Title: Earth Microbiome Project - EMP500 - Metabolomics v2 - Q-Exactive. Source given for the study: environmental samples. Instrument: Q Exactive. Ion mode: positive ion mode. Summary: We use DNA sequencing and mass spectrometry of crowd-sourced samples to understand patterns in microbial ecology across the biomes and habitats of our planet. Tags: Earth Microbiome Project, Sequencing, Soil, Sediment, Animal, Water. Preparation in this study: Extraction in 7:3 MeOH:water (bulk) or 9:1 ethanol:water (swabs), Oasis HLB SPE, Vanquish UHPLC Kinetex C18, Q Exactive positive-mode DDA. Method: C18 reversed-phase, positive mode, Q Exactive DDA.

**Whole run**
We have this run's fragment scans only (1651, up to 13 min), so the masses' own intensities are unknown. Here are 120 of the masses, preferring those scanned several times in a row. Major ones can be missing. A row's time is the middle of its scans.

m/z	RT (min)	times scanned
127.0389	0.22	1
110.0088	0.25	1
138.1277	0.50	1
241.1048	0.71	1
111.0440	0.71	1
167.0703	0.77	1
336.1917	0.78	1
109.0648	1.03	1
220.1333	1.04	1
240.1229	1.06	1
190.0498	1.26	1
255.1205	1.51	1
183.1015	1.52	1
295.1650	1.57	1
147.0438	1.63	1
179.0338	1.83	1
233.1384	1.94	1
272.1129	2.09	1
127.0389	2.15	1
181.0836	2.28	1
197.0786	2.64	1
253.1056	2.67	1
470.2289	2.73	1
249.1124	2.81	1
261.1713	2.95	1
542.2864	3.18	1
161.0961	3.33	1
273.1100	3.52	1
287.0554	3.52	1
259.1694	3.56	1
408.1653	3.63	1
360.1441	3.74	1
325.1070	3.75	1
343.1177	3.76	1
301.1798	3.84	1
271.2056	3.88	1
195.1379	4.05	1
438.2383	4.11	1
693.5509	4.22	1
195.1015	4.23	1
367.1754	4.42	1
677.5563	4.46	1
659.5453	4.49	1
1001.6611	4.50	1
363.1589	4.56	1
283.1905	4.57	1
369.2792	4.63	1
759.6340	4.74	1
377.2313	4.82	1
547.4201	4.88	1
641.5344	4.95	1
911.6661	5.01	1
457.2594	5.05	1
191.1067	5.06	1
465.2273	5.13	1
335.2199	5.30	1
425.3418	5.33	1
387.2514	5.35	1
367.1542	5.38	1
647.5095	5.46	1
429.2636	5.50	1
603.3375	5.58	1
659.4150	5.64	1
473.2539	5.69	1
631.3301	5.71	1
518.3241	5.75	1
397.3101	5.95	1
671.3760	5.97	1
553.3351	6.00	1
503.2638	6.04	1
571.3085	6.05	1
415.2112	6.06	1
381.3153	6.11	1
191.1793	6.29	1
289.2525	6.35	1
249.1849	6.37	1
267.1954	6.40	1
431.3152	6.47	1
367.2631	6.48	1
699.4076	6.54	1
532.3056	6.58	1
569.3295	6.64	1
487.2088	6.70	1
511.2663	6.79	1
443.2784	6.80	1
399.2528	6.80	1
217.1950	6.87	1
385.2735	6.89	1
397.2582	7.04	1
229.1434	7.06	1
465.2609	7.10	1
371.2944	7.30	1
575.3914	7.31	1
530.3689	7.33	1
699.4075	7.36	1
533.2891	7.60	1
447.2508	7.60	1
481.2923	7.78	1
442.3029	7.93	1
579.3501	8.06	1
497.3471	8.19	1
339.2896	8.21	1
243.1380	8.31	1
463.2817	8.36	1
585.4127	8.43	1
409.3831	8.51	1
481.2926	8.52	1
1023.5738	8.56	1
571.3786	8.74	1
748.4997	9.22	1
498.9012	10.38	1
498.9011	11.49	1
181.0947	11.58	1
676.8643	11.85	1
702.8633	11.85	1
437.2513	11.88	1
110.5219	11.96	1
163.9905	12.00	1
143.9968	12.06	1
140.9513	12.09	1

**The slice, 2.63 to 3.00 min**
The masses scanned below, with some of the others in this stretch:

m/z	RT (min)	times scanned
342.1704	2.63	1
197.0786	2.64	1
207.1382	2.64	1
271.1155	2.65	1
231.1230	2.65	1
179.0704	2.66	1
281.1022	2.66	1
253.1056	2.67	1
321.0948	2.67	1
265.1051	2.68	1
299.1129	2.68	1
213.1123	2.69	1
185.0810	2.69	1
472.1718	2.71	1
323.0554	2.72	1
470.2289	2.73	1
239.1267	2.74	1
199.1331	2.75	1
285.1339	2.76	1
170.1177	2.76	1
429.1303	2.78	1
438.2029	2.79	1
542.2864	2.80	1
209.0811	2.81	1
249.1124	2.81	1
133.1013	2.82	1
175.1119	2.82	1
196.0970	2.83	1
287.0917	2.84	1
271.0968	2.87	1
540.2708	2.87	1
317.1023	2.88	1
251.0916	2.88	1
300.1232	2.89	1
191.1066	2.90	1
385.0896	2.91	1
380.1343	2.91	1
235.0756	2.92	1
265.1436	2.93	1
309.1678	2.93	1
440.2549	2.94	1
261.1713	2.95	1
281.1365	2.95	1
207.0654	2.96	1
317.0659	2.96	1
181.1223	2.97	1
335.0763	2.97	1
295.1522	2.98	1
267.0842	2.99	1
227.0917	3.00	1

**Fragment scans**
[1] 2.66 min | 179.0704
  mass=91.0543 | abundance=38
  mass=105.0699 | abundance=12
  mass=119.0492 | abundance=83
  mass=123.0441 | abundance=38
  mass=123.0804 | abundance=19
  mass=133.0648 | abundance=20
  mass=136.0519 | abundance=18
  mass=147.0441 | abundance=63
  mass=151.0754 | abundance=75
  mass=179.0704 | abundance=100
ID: The ion is C10H11O3+.
Fragment ions: 179.0704: precursor; 151.0754: C9H11O2+ (loss of CO); 147.0441: C9H7O2+ (loss of CH4O); 136.0519: C8H8O2+•; 133.0648: C9H9O+ (loss of CH2O2); 123.0804: C8H11O+ (loss of C2O2); 123.0441: C7H7O2+ (loss of C3H4O); 119.0492: C8H7O+ (loss of C2H4O2); 105.0699: C8H9+ (loss of C2H2O3); 91.0543: C7H7+ (loss of C3H4O3)

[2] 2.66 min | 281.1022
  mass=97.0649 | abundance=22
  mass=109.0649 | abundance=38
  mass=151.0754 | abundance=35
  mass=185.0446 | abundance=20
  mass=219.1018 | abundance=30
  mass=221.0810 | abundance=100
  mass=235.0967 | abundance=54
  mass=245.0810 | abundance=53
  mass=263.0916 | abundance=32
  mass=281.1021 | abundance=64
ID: The ion is C14H17O6+.
Fragment ions: 281.1021: precursor; 263.0916: C14H15O5+ (loss of H2O); 245.0810: C14H13O4+ (loss of 2 H2O); 235.0967: C13H15O4+ (loss of CH2O2); 221.0810: C12H13O4+ (loss of C2H4O2); 219.1018: C13H15O3+ (loss of CH2O3); 185.0446: C8H9O5+ (loss of C6H8O); 151.0754: C9H11O2+; 109.0649: C7H9O+; 97.0649: C6H9O+

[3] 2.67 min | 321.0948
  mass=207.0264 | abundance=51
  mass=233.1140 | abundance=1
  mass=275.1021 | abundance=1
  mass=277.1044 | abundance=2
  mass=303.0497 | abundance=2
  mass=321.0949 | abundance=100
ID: Ion formula probably C14H18NaO7+.
Fragment ions: 321.0949: precursor; 207.0264: C8H8NaO5+

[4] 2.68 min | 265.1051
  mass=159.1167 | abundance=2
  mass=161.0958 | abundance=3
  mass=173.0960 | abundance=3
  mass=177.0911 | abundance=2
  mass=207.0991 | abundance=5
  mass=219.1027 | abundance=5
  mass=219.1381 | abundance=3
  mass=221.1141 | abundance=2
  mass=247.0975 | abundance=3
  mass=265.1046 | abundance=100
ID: The ion is C12H18NaO5+. This ion alone may not settle the call.
Fragment ions: 265.1046: precursor; 221.1141: C11H18NaO3+ (loss of CO2); 207.0991: C10H16NaO3+ (loss of C2H2O2); 177.0911: C11H13O2+; 173.0960: C12H13O+; 161.0958: C11H13O+

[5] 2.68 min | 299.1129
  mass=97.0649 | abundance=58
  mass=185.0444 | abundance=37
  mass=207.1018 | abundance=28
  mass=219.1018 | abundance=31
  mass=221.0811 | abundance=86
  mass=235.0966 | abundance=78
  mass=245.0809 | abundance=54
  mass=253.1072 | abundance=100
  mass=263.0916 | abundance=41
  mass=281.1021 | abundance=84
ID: C14H19O7+; most likely C14H18O7 as [M+H]+. No structure assigned.
Fragment ions: 281.1021: C14H17O6+ (loss of H2O); 263.0916: C14H15O5+ (loss of 2 H2O); 253.1072: C13H17O5+ (loss of CH2O2); 245.0809: C14H13O4+ (loss of 3 H2O); 235.0966: C13H15O4+ (loss of CH2O2 + H2O); 221.0811: C12H13O4+ (loss of C2H6O3); 219.1018: C13H15O3+ (loss of CH4O4); 207.1018: C12H15O3+ (loss of C2H4O4); 185.0444: C8H9O5+; 97.0649: C6H9O+

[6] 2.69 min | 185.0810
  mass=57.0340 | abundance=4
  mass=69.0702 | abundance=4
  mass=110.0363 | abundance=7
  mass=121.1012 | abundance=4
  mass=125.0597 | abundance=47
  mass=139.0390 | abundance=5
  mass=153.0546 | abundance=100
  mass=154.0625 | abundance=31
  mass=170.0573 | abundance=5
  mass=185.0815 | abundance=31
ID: 3,4,5-Trimethoxyphenol, C9H12O4, [M+H]+, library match (level 2). SMILES COc1cc(O)cc(OC)c1OC.
Fragment ions: 185.0815: precursor; 154.0625: C8H10O3+•; 153.0546: C8H9O3+ (loss of CH4O); 139.0390: C7H7O3+ (loss of C2H6O); 125.0597: C7H9O2+ (loss of C2H4O2)

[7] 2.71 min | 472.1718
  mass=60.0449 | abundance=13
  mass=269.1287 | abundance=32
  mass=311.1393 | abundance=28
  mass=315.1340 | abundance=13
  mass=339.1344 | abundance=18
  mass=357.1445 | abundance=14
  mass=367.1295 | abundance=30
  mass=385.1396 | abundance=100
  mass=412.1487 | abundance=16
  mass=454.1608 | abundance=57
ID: C23H26N3O8+; most likely C23H25N3O8 as [M+H]+. No structure assigned. Class: Carboxylic acids and derivatives.
Fragment ions: 454.1608: C23H24N3O7+ (loss of H2O); 385.1396: C20H21N2O6+ (loss of C3H5NO2); 367.1295: C20H19N2O5+; 357.1445: C19H21N2O5+; 339.1344: C19H19N2O4+; 315.1340: C17H19N2O4+; 311.1393: C18H19N2O3+; 269.1287: C16H17N2O2+; 60.0449: C2H6NO+

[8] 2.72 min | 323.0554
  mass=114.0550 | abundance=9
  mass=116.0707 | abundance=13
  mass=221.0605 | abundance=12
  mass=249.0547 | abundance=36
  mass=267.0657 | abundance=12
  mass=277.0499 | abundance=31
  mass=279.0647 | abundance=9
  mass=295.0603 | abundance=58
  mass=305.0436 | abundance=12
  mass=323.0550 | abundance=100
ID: C18H11O6+; most likely C18H10O6 as [M+H]+. No structure assigned.
Fragment ions: 323.0550: precursor; 295.0603: C17H11O5+ (loss of CO); 279.0647: C17H11O4+ (loss of CO2); 277.0499: C17H9O4+ (loss of CH2O2); 267.0657: C16H11O4+ (loss of C2O2); 249.0547: C16H9O3+ (loss of C2H2O3); 221.0605: C15H9O2+

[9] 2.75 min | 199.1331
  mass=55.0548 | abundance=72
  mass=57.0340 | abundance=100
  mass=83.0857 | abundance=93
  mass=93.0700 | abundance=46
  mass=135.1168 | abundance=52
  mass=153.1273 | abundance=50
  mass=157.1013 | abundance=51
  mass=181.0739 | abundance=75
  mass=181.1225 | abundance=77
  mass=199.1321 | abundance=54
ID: The ion is C11H19O3+.
Fragment ions: 199.1321: precursor; 181.1225: C11H17O2+ (loss of H2O); 153.1273: C10H17O+ (loss of CH2O2); 93.0700: C7H9+; 83.0857: C6H11+; 57.0340: C3H5O+; 55.0548: C4H7+

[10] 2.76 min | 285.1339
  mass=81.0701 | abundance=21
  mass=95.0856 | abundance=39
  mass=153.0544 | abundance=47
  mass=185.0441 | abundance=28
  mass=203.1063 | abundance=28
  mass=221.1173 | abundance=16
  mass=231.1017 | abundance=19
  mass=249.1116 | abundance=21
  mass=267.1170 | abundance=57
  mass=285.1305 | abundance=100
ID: Losses from the precursor: 3 H2O to 231.1017, CH2O2 + H2O to 221.1173. By mass alone: 153.0544 C8H9O3+, 95.0856 C7H11+, 81.0701 C6H9+. No confident formula. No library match.

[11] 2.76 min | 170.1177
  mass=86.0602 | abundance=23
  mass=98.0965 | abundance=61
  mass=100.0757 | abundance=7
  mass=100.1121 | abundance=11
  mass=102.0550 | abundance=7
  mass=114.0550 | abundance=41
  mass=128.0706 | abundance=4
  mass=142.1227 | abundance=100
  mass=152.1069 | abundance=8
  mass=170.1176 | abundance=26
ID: The ion is C9H16NO2+.
Fragment ions: 170.1176: precursor; 152.1069: C9H14NO+ (loss of H2O); 142.1227: C8H16NO+ (loss of CO); 114.0550: C5H8NO2+ (loss of C4H8); 102.0550: C4H8NO2+ (loss of C5H8); 100.1121: C6H14N+ (loss of C3H2O2); 100.0757: C5H10NO+ (loss of C4H6O); 98.0965: C6H12N+ (loss of C3H4O2); 86.0602: C4H8NO+ (loss of C5H8O)

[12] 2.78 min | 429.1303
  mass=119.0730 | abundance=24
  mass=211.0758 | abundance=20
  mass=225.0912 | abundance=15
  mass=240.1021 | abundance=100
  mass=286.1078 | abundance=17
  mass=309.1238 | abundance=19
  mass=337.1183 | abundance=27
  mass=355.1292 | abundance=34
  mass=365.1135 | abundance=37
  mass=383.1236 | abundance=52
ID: Losses from the precursor: CH2O2 + H2O to 365.1135, C2H2O3 to 355.1292. Ranked ion formulas (unconfirmed): C21H21N2O8+, score 0.64. If right, neutral C21H20N2O8, [M+H]+. Assuming C21H21N2O8+: assigned product ions: 383.1236 C20H19N2O6+, 365.1135 C20H17N2O5+, 355.1292 C19H19N2O5+, 337.1183 C19H17N2O4+, 309.1238 C18H17N2O3+, 286.1078 C16H16NO4+, 240.1021 C15H14NO2+, 225.0912 C15H13O2+, 211.0758 C14H11O2+. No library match.

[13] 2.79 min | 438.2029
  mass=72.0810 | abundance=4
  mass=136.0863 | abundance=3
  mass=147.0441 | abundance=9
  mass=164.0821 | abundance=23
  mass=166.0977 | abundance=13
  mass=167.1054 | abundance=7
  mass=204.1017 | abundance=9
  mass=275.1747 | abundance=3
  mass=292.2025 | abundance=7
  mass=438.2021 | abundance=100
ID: Ion formula probably C24H28N3O5+.
Fragment ions: 438.2021: precursor; 275.1747: C16H23N2O2+; 204.1017: C12H14NO2+; 167.1054: C8H13N3O+•; 166.0977: C8H12N3O+; 164.0821: C8H10N3O+; 147.0441: C9H7O2+; 136.0863: C7H10N3+; 72.0810: C4H10N+

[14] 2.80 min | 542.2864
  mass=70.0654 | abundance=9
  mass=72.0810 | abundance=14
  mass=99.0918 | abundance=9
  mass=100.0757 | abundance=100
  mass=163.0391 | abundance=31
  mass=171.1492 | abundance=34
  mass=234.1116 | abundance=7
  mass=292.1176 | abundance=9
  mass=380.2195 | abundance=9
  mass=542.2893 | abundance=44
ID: C29H40N3O7+; most likely C29H39N3O7 as [M+H]+. No structure assigned.
Fragment ions: 542.2893: precursor; 292.1176: C15H18NO5+; 234.1116: C13H16NO3+; 171.1492: C9H19N2O+; 163.0391: C9H7O3+; 100.0757: C5H10NO+; 99.0918: C5H11N2+; 72.0810: C4H10N+; 70.0654: C4H8N+

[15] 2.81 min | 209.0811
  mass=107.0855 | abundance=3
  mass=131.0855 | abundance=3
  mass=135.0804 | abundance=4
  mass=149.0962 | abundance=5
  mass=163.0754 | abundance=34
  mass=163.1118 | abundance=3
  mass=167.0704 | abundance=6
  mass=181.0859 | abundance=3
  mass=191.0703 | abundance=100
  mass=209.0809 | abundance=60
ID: C11H13O4+; most likely C11H12O4 as [M+H]+. No structure assigned.
Fragment ions: 209.0809: precursor; 191.0703: C11H11O3+ (loss of H2O); 167.0704: C9H11O3+ (loss of C2H2O); 163.0754: C10H11O2+ (loss of CH2O2)
Structure candidates for C11H12O4 [M+H]+, most likely first: 0.21 8-hydroxy-6-methoxy-7-methyl-3,4-dihydroisochromen-1-one, COc1cc2c(c(O)c1C)C(=O)OCC2; 0.09 8-hydroxy-6-methoxy-5-methyl-3,4-dihydroisochromen-1-one, COc1cc(O)c2c(c1C)CCOC2=O; 0.03 3-hydroxy-6-methoxy-4,5-dimethylphthalaldehyde, COc1c(C)c(C)c(O)c(C=O)c1C=O; 0.67 other

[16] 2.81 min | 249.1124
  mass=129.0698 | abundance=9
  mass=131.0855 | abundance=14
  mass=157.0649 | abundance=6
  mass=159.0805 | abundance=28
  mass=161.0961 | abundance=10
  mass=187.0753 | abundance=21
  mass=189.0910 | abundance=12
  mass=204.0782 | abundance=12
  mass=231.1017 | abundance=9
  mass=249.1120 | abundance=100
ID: The ion is C14H17O4+.
Fragment ions: 249.1120: precursor; 231.1017: C14H15O3+ (loss of H2O); 204.0782: C12H12O3+•; 189.0910: C12H13O2+ (loss of C2H4O2); 187.0753: C12H11O2+ (loss of C2H6O2); 161.0961: C11H13O+ (loss of C3H4O3); 159.0805: C11H11O+ (loss of C3H6O3); 157.0649: C11H9O+ (loss of C3H8O3); 131.0855: C10H11+; 129.0698: C10H9+

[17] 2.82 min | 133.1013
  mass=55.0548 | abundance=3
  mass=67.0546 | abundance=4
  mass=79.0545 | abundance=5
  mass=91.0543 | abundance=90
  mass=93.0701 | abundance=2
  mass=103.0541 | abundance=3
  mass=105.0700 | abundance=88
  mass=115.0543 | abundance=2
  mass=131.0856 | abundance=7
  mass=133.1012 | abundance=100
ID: The ion is C10H13+.
Fragment ions: 105.0700: C8H9+ (loss of C2H4); 91.0543: C7H7+ (loss of C3H6); 79.0545: C6H7+ (loss of C4H6); 67.0546: C5H7+ (loss of C5H6)

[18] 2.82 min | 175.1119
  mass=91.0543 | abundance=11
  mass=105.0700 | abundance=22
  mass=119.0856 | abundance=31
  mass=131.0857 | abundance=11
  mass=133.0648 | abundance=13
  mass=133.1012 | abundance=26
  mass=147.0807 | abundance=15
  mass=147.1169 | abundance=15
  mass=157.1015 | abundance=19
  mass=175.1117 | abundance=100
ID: The ion is C12H15O+.
Fragment ions: 175.1117: precursor; 157.1015: C12H13+ (loss of H2O); 147.1169: C11H15+ (loss of CO); 147.0807: C10H11O+ (loss of C2H4); 133.0648: C9H9O+ (loss of C3H6); 131.0857: C10H11+ (loss of C2H4O); 119.0856: C9H11+ (loss of C3H4O); 105.0700: C8H9+ (loss of C4H6O); 91.0543: C7H7+ (loss of C5H8O)

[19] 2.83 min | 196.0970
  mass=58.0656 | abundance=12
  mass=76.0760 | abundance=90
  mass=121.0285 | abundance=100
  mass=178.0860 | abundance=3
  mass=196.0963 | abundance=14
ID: C10H14NO3+; most likely C10H13NO3 as [M+H]+. No structure assigned. Class: Benzene and substituted derivatives.
Fragment ions: 196.0963: precursor; 121.0285: C7H5O2+ (loss of C3H9NO); 76.0760: C3H10NO+; 58.0656: C3H8N+
Structure candidates for C10H13NO3 [M+H]+, most likely first: 0.06 2-hydroxy-N-(3-hydroxypropyl)benzamide, O=C(NCCCO)c1ccccc1O (in silico); 0.04 2-hydroxy-N-[(2R)-1-hydroxypropan-2-yl]benzamide, CC(CO)NC(=O)c1ccccc1O; 0.90 other

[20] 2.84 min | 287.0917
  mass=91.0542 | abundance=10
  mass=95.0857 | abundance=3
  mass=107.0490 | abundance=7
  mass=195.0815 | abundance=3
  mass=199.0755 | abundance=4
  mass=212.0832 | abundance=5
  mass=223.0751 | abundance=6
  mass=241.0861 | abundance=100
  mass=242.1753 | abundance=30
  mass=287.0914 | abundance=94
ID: C16H15O5+; most likely C16H14O5 as [M+H]+. No structure assigned.
Fragment ions: 287.0914: precursor; 241.0861: C15H13O3+ (loss of CH2O2); 223.0751: C15H11O2+ (loss of CH2O2 + H2O); 199.0755: C13H11O2+ (loss of C3H4O3); 107.0490: C7H7O+; 91.0542: C7H7+

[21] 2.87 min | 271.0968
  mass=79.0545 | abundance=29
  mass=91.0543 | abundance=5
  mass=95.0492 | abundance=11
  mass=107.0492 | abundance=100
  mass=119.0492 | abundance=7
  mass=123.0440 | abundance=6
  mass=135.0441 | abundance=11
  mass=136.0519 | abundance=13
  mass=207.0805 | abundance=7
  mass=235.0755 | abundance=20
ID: The ion is C16H15O4+.
Fragment ions: 235.0755: C16H11O2+ (loss of 2 H2O); 207.0805: C15H11O+ (loss of CH2O2 + H2O); 136.0519: C8H8O2+•; 135.0441: C8H7O2+; 123.0440: C7H7O2+; 119.0492: C8H7O+; 107.0492: C7H7O+; 95.0492: C6H7O+; 91.0543: C7H7+; 79.0545: C6H7+

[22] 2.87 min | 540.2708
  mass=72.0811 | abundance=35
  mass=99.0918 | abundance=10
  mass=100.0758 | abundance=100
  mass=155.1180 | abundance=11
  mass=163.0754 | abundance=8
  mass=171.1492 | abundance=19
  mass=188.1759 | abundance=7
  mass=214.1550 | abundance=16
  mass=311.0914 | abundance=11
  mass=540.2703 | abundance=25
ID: C29H38N3O7+; most likely C29H37N3O7 as [M+H]+. No structure assigned.
Fragment ions: 540.2703: precursor; 311.0914: C18H15O5+; 214.1550: C10H20N3O2+; 188.1759: C9H22N3O+; 171.1492: C9H19N2O+; 163.0754: C10H11O2+; 155.1180: C8H15N2O+; 100.0758: C5H10NO+; 99.0918: C5H11N2+; 72.0811: C4H10N+

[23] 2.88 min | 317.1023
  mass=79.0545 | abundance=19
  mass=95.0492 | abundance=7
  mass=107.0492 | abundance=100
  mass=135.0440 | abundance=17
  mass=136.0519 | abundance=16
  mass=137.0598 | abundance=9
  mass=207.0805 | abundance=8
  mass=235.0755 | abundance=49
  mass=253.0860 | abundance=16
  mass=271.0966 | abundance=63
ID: The ion is C17H17O6+.
Fragment ions: 271.0966: C16H15O4+ (loss of CH2O2); 253.0860: C16H13O3+ (loss of CH2O2 + H2O); 235.0755: C16H11O2+; 207.0805: C15H11O+; 137.0598: C8H9O2+; 136.0519: C8H8O2+•; 135.0440: C8H7O2+; 107.0492: C7H7O+; 95.0492: C6H7O+; 79.0545: C6H7+

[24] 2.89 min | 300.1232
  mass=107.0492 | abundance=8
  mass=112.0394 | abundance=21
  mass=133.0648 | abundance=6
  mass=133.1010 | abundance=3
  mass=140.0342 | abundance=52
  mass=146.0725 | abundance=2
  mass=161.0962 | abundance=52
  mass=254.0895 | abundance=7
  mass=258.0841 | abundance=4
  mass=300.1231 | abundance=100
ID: C17H18NO4+; most likely C17H17NO4 as [M+H]+. No structure assigned.
Fragment ions: 300.1231: precursor; 161.0962: C11H13O+; 140.0342: C6H6NO3+; 133.0648: C9H9O+; 112.0394: C5H6NO2+; 107.0492: C7H7O+

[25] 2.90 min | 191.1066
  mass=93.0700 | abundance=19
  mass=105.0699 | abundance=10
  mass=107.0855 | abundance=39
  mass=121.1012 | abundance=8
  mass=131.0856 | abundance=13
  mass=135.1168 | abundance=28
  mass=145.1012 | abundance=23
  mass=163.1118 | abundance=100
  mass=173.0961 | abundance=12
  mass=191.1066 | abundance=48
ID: The ion is C12H15O2+.
Fragment ions: 191.1066: precursor; 173.0961: C12H13O+ (loss of H2O); 163.1118: C11H15O+ (loss of CO); 131.0856: C10H11+ (loss of C2H4O2); 107.0855: C8H11+ (loss of C4H4O2); 105.0699: C8H9+ (loss of C4H6O2); 93.0700: C7H9+ (loss of C5H6O2)

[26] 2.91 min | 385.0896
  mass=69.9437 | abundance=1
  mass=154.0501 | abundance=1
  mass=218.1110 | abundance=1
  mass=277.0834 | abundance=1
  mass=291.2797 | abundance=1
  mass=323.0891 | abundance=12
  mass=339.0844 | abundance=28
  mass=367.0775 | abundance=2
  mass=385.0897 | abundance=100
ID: C18H18NaO8+; most likely C18H18O8 as [M+Na]+. No structure assigned.
Fragment ions: 385.0897: precursor; 339.0844: C17H16NaO6+ (loss of CH2O2); 323.0891: C17H16NaO5+ (loss of CH2O3); 277.0834: C16H14NaO3+
Structure candidates for C18H18O8 [M+Na]+, most likely first: 0.16 O=C(O)C(O)Cc1ccc(O)c(-c2cc(CC(O)C(=O)O)ccc2O)c1 (in silico); 0.84 other

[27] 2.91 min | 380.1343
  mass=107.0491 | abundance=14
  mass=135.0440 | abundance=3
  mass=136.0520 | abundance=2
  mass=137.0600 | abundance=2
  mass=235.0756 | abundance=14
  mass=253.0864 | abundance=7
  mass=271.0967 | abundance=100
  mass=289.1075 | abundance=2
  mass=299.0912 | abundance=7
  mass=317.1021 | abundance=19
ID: Elutes with scan 26, and together they fit one molecule, C18H18O8, as [M+Na]+ there and [M+NH4]+ here. The ion is then C18H22NO8+.
Fragment ions: 317.1021: C17H17O6+ (loss of CH5NO2); 299.0912: C17H15O5+; 271.0967: C16H15O4+; 253.0864: C16H13O3+; 235.0756: C16H11O2+; 107.0491: C7H7O+

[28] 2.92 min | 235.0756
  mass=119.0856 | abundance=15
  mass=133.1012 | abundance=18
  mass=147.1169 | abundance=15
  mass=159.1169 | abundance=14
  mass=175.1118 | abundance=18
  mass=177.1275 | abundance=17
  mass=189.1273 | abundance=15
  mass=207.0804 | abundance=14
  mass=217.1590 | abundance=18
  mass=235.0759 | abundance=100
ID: Ion formula probably C16H11O2+. May be an in-source fragment.

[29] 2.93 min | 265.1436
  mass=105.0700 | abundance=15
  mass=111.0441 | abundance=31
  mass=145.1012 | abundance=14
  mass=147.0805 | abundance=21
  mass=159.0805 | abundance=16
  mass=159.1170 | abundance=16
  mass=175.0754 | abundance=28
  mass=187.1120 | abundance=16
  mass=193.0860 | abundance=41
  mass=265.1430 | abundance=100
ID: The ion is C15H21O4+.
Fragment ions: 265.1430: precursor; 193.0860: C11H13O3+ (loss of C4H8O); 187.1120: C13H15O+ (loss of C2H6O3); 175.0754: C11H11O2+ (loss of C4H10O2); 159.0805: C11H11O+; 147.0805: C10H11O+; 111.0441: C6H7O2+; 105.0700: C8H9+

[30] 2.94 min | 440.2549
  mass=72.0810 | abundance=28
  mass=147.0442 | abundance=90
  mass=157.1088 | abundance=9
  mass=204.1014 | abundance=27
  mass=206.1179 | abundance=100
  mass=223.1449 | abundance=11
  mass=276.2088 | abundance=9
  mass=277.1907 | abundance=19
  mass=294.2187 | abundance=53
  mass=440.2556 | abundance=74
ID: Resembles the [M+H]+ spectrum of Dicoumaroyl Spermidine (O=C(C=Cc1ccc(O)cc1)NCCCCNCCCNC(=O)C=Cc1ccc(O)cc1, m/z 438.2387); the precursor differs by +H2. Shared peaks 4, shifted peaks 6. Likely C25H33N3O4, observed as [M+H]+. The link is tentative.
Fragment ions: 440.2556: precursor; 294.2187: C18H30O3+•; 277.1907: C16H25N2O2+; 223.1449: C12H19N2O2+; 206.1179: C12H16NO2+; 204.1014: C12H14NO2+; 147.0442: C9H7O2+; 72.0810: C4H10N+

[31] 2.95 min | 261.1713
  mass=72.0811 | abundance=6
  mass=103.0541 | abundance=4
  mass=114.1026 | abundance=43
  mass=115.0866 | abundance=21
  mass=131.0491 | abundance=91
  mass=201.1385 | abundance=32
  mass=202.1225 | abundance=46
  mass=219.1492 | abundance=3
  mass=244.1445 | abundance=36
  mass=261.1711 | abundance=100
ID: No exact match. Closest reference: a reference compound, C=CC(=O)NCCCCN=C(N)N ([M+H]+ 185.1397), shifted by +76.0313 (+C6H4). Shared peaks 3, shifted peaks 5. Formula C14H20N4O, [M+H]+. The link is tentative.
Fragment ions: 261.1711: precursor; 244.1445: C14H18N3O+ (loss of NH3); 219.1492: C13H19N2O+ (loss of CH2N2); 202.1225: C13H16NO+ (loss of CH5N3); 201.1385: C13H17N2+ (loss of CH4N2O); 131.0491: C9H7O+; 115.0866: C5H11N2O+; 114.1026: C5H12N3+; 72.0811: C4H10N+

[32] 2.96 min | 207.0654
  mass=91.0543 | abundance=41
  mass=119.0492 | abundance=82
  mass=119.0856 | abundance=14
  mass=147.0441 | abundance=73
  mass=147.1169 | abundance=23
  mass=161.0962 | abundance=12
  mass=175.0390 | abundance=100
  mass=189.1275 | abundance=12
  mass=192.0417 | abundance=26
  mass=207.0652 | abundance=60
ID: The ion is C11H11O4+.
Fragment ions: 207.0652: precursor; 192.0417: C10H8O4+•; 175.0390: C10H7O3+ (loss of CH4O); 147.0441: C9H7O2+ (loss of C2H4O2); 119.0856: C9H11+ (loss of C2O4); 119.0492: C8H7O+ (loss of C3H4O3); 91.0543: C7H7+

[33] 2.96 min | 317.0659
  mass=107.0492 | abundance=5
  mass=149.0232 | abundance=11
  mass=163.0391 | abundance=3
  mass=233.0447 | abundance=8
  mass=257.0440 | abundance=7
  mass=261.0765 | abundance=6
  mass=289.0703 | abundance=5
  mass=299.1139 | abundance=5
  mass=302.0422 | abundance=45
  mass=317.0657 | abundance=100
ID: The ion is C16H13O7+.
Fragment ions: 317.0657: precursor; 302.0422: C15H10O7+•; 289.0703: C15H13O6+ (loss of CO); 261.0765: C14H13O5+ (loss of C2O2); 257.0440: C14H9O5+ (loss of C2H4O2); 233.0447: C12H9O5+ (loss of C4H4O2); 163.0391: C9H7O3+; 149.0232: C8H5O3+; 107.0492: C7H7O+

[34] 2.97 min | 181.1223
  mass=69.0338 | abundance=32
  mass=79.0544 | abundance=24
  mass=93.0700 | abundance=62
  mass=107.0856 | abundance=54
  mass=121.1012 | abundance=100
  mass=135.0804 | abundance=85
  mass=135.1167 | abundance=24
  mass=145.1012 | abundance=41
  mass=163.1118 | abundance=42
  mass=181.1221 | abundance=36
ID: The ion is C11H17O2+.
Fragment ions: 181.1221: precursor; 163.1118: C11H15O+ (loss of H2O); 135.0804: C9H11O+ (loss of C2H6O); 107.0856: C8H11+ (loss of C3H6O2); 93.0700: C7H9+ (loss of C4H8O2); 79.0544: C6H7+; 69.0338: C4H5O+

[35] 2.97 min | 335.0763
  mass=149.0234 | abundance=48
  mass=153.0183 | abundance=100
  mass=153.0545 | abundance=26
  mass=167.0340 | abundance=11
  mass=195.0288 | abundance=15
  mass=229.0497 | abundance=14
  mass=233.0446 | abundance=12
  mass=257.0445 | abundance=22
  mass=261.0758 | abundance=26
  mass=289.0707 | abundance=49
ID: [M+H]+ of C16H14O8; a weak lead is Hovenitin II, COc1cc(C2Oc3cc(O)cc(O)c3C(=O)C2O)cc(O)c1O or something close to it.
Fragment ions: 289.0707: C15H13O6+ (loss of CH2O2); 261.0758: C14H13O5+ (loss of C2H2O3); 257.0445: C14H9O5+ (loss of C2H6O3); 233.0446: C12H9O5+; 229.0497: C13H9O4+; 195.0288: C9H7O5+; 167.0340: C8H7O4+; 153.0545: C8H9O3+; 153.0183: C7H5O4+; 149.0234: C8H5O3+
Structure candidates for C16H14O8 [M+H]+, most likely first: 0.07 Hovenitin II, COc1cc(C2Oc3cc(O)cc(O)c3C(=O)C2O)cc(O)c1O; 0.06 COc1c(O)cc(C2Oc3cc(O)cc(O)c3C(=O)C2O)cc1O; 0.04 COc1c(O)cc(CC2(O)Oc3cc(O)cc(O)c3C2=O)cc1O; 0.83 other

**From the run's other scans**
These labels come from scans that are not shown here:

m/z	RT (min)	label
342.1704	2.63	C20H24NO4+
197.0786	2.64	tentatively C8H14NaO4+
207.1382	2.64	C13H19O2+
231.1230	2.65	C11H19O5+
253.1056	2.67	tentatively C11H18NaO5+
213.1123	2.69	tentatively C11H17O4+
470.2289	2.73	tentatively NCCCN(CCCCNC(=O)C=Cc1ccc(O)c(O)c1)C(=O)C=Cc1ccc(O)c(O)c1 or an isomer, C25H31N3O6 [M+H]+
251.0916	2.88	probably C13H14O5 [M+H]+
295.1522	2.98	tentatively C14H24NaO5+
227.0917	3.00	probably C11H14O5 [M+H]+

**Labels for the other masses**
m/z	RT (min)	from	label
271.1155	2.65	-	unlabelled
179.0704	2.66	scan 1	C10H11O3+
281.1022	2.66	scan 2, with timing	probably [M+H-H2O]+ of the molecule that gives 299.1129 (C14H18O7)
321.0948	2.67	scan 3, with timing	probably [M+Na]+ of the molecule that gives 299.1129 (C14H18O7)
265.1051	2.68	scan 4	probably C12H18NaO5+
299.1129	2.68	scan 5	probably C14H18O7 [M+H]+
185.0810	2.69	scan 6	putatively 3,4,5-Trimethoxyphenol, C9H12O4 [M+H]+
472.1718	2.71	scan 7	probably C23H25N3O8 [M+H]+
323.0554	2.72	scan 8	probably C18H10O6 [M+H]+
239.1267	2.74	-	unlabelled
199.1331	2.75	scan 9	C11H19O3+
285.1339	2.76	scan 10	unlabelled
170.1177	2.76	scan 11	C9H16NO2+
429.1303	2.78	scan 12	unlabelled
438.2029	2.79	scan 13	tentatively C24H28N3O5+
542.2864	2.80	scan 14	probably C29H39N3O7 [M+H]+
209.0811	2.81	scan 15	probably C11H12O4 [M+H]+
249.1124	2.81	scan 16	C14H17O4+
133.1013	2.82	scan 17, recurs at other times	C10H13+ (perhaps background, or a peak's tail)
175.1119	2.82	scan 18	C12H15O+
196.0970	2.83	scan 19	probably C10H13NO3 [M+H]+
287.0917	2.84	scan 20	probably C16H14O5 [M+H]+
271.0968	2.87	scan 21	C16H15O4+
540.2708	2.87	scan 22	probably C29H37N3O7 [M+H]+
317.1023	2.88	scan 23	C17H17O6+
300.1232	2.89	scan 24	probably C17H17NO4 [M+H]+
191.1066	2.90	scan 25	C12H15O2+
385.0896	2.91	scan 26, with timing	probably [M+Na]+ of the molecule that gives 380.1343 (C18H18O8)
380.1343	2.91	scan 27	probably C18H18O8 [M+NH4]+
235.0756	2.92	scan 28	tentatively C16H11O2+
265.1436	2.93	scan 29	C15H21O4+
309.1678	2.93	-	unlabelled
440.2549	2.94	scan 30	probably C25H33N3O4 [M+H]+
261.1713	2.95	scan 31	probably C14H20N4O [M+H]+
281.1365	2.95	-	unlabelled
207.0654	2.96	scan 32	C11H11O4+
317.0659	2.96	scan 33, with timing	probably [M+H-H2O]+ of the molecule that gives 335.0763 (tentatively Hovenitin II or an isomer)
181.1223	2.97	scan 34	C11H17O2+
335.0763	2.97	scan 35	tentatively Hovenitin II or an isomer, C16H14O8 [M+H]+
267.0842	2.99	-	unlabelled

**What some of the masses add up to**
- At 2.68 min, 3 masses probably come from one molecule, C14H18O7: 299.1129 [M+H]+, 321.0948 [M+Na]+ and 281.1022 [M+H-H2O]+.
- At 2.91 min, 2 masses probably come from one molecule, C18H18O8: 380.1343 [M+NH4]+ and 385.0896 [M+Na]+.
- At 2.97 min, 2 masses probably come from one molecule, tentatively Hovenitin II or an isomer (C16H14O8): 335.0763 [M+H]+ and 317.0659 [M+H-H2O]+.